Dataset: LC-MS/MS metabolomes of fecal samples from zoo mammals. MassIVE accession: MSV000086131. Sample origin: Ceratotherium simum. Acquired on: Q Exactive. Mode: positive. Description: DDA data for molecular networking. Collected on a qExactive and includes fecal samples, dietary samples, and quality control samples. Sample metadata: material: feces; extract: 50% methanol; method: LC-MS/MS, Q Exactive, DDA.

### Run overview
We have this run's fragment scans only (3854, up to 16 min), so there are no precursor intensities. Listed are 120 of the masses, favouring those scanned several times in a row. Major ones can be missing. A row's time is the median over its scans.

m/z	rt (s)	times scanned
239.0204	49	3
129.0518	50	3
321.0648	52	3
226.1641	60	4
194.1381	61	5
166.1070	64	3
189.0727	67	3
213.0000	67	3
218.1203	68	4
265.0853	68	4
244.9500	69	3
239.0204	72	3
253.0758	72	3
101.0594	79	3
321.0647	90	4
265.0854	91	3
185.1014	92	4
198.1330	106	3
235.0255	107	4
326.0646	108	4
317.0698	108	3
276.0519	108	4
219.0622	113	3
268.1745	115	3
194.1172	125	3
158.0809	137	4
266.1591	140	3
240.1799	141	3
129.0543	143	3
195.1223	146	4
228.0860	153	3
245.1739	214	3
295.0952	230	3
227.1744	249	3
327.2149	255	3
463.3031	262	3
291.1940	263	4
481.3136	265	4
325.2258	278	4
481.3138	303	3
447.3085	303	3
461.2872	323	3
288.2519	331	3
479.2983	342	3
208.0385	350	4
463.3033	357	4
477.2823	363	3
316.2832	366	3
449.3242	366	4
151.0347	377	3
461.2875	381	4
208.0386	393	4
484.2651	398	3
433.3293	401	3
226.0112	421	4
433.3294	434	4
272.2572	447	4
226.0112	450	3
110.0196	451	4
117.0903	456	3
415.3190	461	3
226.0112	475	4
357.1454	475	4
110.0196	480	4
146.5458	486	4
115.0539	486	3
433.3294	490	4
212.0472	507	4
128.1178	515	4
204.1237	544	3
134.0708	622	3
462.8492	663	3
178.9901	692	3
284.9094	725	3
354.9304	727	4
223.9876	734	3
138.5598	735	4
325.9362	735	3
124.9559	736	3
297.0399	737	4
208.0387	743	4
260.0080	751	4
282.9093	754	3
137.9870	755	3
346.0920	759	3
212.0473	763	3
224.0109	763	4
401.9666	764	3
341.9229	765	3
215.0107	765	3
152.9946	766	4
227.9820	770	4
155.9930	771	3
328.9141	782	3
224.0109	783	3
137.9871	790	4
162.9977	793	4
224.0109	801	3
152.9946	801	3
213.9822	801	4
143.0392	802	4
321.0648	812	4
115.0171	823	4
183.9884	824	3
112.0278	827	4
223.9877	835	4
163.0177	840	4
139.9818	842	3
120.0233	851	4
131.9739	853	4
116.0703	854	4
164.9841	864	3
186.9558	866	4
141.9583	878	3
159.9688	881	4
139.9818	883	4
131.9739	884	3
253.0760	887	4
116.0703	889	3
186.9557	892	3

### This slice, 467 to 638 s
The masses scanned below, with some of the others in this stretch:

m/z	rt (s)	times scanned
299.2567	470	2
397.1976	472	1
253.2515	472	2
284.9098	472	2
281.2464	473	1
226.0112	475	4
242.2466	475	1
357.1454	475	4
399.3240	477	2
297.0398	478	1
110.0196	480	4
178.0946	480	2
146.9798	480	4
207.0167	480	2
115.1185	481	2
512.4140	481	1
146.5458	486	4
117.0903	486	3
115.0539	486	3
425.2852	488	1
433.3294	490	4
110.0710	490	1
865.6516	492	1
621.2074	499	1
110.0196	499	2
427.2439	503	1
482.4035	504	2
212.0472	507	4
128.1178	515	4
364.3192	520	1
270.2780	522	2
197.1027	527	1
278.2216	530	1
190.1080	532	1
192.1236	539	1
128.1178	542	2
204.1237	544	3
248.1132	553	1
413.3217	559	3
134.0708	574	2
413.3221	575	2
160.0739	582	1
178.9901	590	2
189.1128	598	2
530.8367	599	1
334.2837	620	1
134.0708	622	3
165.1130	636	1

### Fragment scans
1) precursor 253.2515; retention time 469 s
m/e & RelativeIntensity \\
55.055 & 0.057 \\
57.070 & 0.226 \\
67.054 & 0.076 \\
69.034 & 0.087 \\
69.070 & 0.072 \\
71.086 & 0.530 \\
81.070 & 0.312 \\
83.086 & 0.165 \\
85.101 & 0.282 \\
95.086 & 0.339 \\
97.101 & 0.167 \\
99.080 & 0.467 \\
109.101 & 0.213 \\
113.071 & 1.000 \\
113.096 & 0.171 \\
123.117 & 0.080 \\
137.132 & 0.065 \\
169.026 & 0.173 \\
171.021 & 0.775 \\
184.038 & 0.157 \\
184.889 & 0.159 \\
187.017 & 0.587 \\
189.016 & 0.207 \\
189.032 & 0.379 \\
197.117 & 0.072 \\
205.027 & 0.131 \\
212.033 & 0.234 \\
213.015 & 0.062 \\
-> Ion formula C17H33O+; adduct and structure open. Much of the strong signal is not assigned to this ion.

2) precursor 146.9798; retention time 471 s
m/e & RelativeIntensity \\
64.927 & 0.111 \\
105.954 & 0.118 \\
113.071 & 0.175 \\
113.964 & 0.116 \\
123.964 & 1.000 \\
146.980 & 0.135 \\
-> Likely inorganic or metal-containing ion.

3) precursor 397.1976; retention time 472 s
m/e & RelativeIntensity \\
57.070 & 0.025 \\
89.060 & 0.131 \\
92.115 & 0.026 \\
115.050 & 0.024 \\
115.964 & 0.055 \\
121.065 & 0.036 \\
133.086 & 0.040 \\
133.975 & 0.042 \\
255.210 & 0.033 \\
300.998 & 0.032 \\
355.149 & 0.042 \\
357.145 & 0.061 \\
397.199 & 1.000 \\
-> Best ion formula, uncertain: C22H30NaO5+. A better scan would help confirm this.

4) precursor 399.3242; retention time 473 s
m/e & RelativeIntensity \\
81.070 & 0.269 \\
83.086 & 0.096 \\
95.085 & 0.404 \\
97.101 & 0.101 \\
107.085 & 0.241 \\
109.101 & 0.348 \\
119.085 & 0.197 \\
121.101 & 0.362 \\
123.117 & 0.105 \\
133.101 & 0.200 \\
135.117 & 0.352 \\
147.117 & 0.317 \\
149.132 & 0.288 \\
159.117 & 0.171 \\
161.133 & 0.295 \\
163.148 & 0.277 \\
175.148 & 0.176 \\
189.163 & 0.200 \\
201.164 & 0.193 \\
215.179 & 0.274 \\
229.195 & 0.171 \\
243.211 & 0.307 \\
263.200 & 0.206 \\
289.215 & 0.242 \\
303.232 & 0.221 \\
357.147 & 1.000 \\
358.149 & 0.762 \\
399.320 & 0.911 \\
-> Fragments with one fitting formula: 163.148 C12H19+, 161.133 C12H17+, 159.117 C12H15+, 149.132 C11H17+, 147.117 C11H15+, 135.117 C10H15+, 133.101 C10H13+, 123.117 C9H15+, 121.101 C9H13+, 119.085 C9H11+, 109.101 C8H13+, 107.085 C8H11+, 97.101 C7H13+, 95.085 C7H11+, 83.086 C6H11+, 81.070 C6H9+. Formula: undetermined. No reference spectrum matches.

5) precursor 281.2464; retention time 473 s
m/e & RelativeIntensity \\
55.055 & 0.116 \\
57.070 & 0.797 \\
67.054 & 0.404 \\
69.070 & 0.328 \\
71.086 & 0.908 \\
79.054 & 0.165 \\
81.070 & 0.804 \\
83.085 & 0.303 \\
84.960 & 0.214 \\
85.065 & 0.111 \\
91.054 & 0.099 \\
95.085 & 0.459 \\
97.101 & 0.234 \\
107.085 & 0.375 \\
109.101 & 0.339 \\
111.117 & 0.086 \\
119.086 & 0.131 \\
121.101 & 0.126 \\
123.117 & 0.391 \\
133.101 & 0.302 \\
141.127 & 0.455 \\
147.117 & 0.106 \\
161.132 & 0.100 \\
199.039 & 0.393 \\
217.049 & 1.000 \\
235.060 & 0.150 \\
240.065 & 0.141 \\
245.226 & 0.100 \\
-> Ion formula C18H33O2+; adduct and structure open.
Fragment ions:
55.055 C4H7+
57.070 C4H9+
67.054 C5H7+
69.070 C5H9+
71.086 C5H11+
79.054 C6H7+
81.070 C6H9+
83.085 C6H11+
85.065 C5H9O+
91.054 C7H7+
95.085 C7H11+
97.101 C7H13+
107.085 C8H11+
109.101 C8H13+
111.117 C8H15+
119.086 C9H11+
121.101 C9H13+
123.117 C9H15+
133.101 C10H13+
141.127 C9H17O+
147.117 C11H15+
245.226 C18H29+ (2 H2O lost)

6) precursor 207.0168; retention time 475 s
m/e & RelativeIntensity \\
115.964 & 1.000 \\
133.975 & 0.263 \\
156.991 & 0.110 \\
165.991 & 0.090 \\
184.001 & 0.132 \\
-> Likely inorganic or metal-containing ion.

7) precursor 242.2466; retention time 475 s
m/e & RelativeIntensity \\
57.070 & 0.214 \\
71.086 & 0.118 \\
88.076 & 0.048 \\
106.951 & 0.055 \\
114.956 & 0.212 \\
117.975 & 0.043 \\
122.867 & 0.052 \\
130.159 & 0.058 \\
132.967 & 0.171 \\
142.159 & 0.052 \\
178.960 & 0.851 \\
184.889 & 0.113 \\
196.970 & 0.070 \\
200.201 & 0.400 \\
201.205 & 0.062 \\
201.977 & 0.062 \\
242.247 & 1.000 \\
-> Ion C15H32NO+, likely [M+H]+ of C15H31NO; structure open.

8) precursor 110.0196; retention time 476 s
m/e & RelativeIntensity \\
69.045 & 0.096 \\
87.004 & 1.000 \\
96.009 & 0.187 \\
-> Likely inorganic or metal-containing ion. A better scan would help confirm this.

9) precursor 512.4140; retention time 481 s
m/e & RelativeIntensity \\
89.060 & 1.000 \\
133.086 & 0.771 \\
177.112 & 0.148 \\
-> Ion C26H58NO8+, likely [M+NH4]+ of C26H54O8; structure open. Likely class: Organooxygen compounds.
Fragment ions:
89.060 C4H9O2+
133.086 C6H13O3+
177.112 C8H17O4+

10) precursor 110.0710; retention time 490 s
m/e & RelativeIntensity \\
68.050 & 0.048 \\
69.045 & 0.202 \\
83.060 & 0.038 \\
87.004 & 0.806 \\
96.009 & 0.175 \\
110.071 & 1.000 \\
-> Ion C5H8N3+, likely [M+H]+ of C5H7N3; structure open.

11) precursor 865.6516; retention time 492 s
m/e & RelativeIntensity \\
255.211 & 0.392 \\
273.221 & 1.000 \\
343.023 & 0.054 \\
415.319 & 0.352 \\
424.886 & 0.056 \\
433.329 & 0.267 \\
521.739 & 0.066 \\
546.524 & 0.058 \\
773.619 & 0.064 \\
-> Ion formula C54H89O8+; adduct and structure open.
Fragment ions:
255.211 C19H27+
273.221 C19H29O+
415.319 C27H43O3+

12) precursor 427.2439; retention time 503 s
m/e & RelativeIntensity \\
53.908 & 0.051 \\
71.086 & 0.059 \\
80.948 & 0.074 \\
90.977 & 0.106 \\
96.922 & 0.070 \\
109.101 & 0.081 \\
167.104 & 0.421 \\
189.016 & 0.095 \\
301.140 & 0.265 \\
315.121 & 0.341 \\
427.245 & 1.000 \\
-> Ion C24H36NaO5+, likely [M+Na]+ of C24H36O5; structure open.
Chance of each structure for C24H36O5 [M+Na]+:
CCCCC(CC)COC(=O)c1ccccc1C(=O)OCC(CC)CCC(C)=O (in silico) 14%
2-O-octanoyl 1-O-octyl benzene-1,2-dicarboxylate, CCCCCCCCOC(=O)c1ccccc1C(=O)OC(=O)CCCCCCC 12%
not listed 74%
Fragment ions:
71.086 C5H11+
109.101 C8H13+
167.104 C8H16NaO2+
189.016 C8H6NaO4+
301.140 C16H22NaO4+
315.121 C16H20NaO5+
427.245 C24H36NaO5+ (precursor)

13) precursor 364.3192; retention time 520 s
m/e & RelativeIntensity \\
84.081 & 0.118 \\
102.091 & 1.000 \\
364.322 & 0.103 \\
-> Ion C23H42NO2+, likely [M+H]+ of C23H41NO2; structure open.
Chance of each structure for C23H41NO2 [M+H]+:
CCCCCC=CCC=CCCCCCCCC(=O)N1CCCC1CO 7%
CCN(CC(O)COCCC12CC3CC(CC(C3)C1)C2)C1CCCCC1 3%
CCCCCC=CCC=CCCCCCCCC(=O)OCC1CCNC1 3%
not listed 87%
Fragment ions:
84.081 C5H10N+
102.091 C5H12NO+
364.322 C23H42NO2+ (precursor)

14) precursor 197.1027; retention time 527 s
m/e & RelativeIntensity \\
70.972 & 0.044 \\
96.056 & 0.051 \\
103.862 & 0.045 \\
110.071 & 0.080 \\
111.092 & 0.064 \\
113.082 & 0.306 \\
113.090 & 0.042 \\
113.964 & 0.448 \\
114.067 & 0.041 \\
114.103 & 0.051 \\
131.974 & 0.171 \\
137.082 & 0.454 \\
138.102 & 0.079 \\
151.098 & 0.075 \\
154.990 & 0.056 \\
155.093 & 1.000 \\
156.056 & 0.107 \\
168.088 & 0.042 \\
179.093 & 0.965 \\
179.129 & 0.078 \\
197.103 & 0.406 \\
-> Ion C8H13N4O2+, likely [M+H]+ of C8H12N4O2; structure open.
Fragment ions:
96.056 C4H6N3+
110.071 C5H8N3+ (C3H5NO2 lost)
111.092 C6H11N2+ (C2H2N2O2 lost)
113.082 C4H9N4+ (C4H4O2 lost)
114.103 C5H12N3+ (C3HNO2 lost)
137.082 C6H9N4+ (C2H4O2 lost)
138.102 C7H12N3+ (CHNO2 lost)
151.098 C7H11N4+ (CH2O2 lost)
155.093 C6H11N4O+ (C2H2O lost)
179.093 C8H11N4O+ (H2O lost)
197.103 C8H13N4O2+ (precursor)

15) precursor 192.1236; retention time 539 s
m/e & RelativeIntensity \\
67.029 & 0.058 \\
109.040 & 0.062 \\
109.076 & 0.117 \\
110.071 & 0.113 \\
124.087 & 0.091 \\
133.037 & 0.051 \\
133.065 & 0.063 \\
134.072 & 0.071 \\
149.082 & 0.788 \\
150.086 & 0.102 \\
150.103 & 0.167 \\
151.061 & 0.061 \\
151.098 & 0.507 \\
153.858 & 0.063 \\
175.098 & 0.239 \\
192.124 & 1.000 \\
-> Ion formula C9H14N5+; adduct and structure open.
Fragment ions:
67.029 C3H3N2+
109.076 C6H9N2+ (C3H5N3 lost)
110.071 C5H8N3+ (C4H6N2 lost)
124.087 C6H10N3+ (C3H4N2 lost)
134.072 C7H8N3+ (C2H6N2 lost)
149.082 C7H9N4+ (C2H5N lost)
150.103 C8H12N3+ (CH2N2 lost)
151.098 C7H11N4+ (C2H3N lost)
175.098 C9H11N4+ (NH3 lost)
192.124 C9H14N5+ (precursor)

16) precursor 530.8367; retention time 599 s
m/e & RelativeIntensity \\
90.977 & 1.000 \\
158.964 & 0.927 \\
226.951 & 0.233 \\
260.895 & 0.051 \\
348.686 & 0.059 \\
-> Probably not a sample metabolite as such: salt cluster ion, C5H9O12Cl2Na7K+.

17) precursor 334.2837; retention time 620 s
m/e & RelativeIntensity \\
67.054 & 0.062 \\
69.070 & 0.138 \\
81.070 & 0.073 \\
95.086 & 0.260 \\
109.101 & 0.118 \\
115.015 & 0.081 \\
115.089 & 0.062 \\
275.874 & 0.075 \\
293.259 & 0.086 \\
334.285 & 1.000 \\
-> Ion formula C20H36N3O+; adduct and structure open.
Fragment ions:
67.054 C5H7+
69.070 C5H9+
81.070 C6H9+
95.086 C7H11+
109.101 C8H13+
293.259 C18H33N2O+ (C2H3N lost)
334.285 C20H36N3O+ (precursor)

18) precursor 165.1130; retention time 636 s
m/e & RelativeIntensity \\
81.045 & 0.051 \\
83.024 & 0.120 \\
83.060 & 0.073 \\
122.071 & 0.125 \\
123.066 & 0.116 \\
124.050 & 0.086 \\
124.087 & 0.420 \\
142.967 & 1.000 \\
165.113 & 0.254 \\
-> Best ion formula, uncertain: C8H13N4+. Much of the strong signal is not assigned to this ion.

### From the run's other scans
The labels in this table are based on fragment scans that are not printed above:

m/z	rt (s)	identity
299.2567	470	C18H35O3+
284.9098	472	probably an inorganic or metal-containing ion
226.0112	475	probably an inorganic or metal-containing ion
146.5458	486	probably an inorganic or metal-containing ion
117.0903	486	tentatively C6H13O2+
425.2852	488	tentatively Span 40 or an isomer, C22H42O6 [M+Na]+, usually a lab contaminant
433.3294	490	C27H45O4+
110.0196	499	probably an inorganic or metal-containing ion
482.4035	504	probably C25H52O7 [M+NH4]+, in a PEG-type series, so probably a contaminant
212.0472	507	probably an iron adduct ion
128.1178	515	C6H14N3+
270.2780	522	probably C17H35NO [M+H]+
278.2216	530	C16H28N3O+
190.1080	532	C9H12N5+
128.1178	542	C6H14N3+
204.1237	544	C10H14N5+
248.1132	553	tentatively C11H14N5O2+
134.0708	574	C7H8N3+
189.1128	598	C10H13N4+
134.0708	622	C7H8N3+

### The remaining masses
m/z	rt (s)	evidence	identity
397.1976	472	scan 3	tentatively C22H30NaO5+
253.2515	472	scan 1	probably C17H33O+ (the spectrum may be mixed)
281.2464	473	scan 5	C18H33O2+
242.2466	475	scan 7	probably C15H31NO [M+H]+
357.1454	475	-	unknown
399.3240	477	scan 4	unknown
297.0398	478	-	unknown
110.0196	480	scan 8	probably an inorganic or metal-containing ion
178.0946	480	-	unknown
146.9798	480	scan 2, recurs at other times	probably an inorganic or metal-containing ion (perhaps background, or a peak's tail)
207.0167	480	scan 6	probably an inorganic or metal-containing ion
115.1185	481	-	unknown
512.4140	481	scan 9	probably C26H54O8 [M+NH4]+, in a PEG-type series, so probably a contaminant
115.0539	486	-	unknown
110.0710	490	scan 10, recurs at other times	probably C5H7N3 [M+H]+ (perhaps background, or a peak's tail)
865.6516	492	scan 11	C54H89O8+
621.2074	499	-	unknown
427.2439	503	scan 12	probably C24H36O5 [M+Na]+
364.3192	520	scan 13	probably C23H41NO2 [M+H]+
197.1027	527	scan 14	probably C8H12N4O2 [M+H]+
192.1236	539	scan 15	C9H14N5+
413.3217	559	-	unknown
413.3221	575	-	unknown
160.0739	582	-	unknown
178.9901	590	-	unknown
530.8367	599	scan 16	probably a salt cluster ion
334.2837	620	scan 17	C20H36N3O+
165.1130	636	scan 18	tentatively C8H13N4+ (the spectrum may be mixed)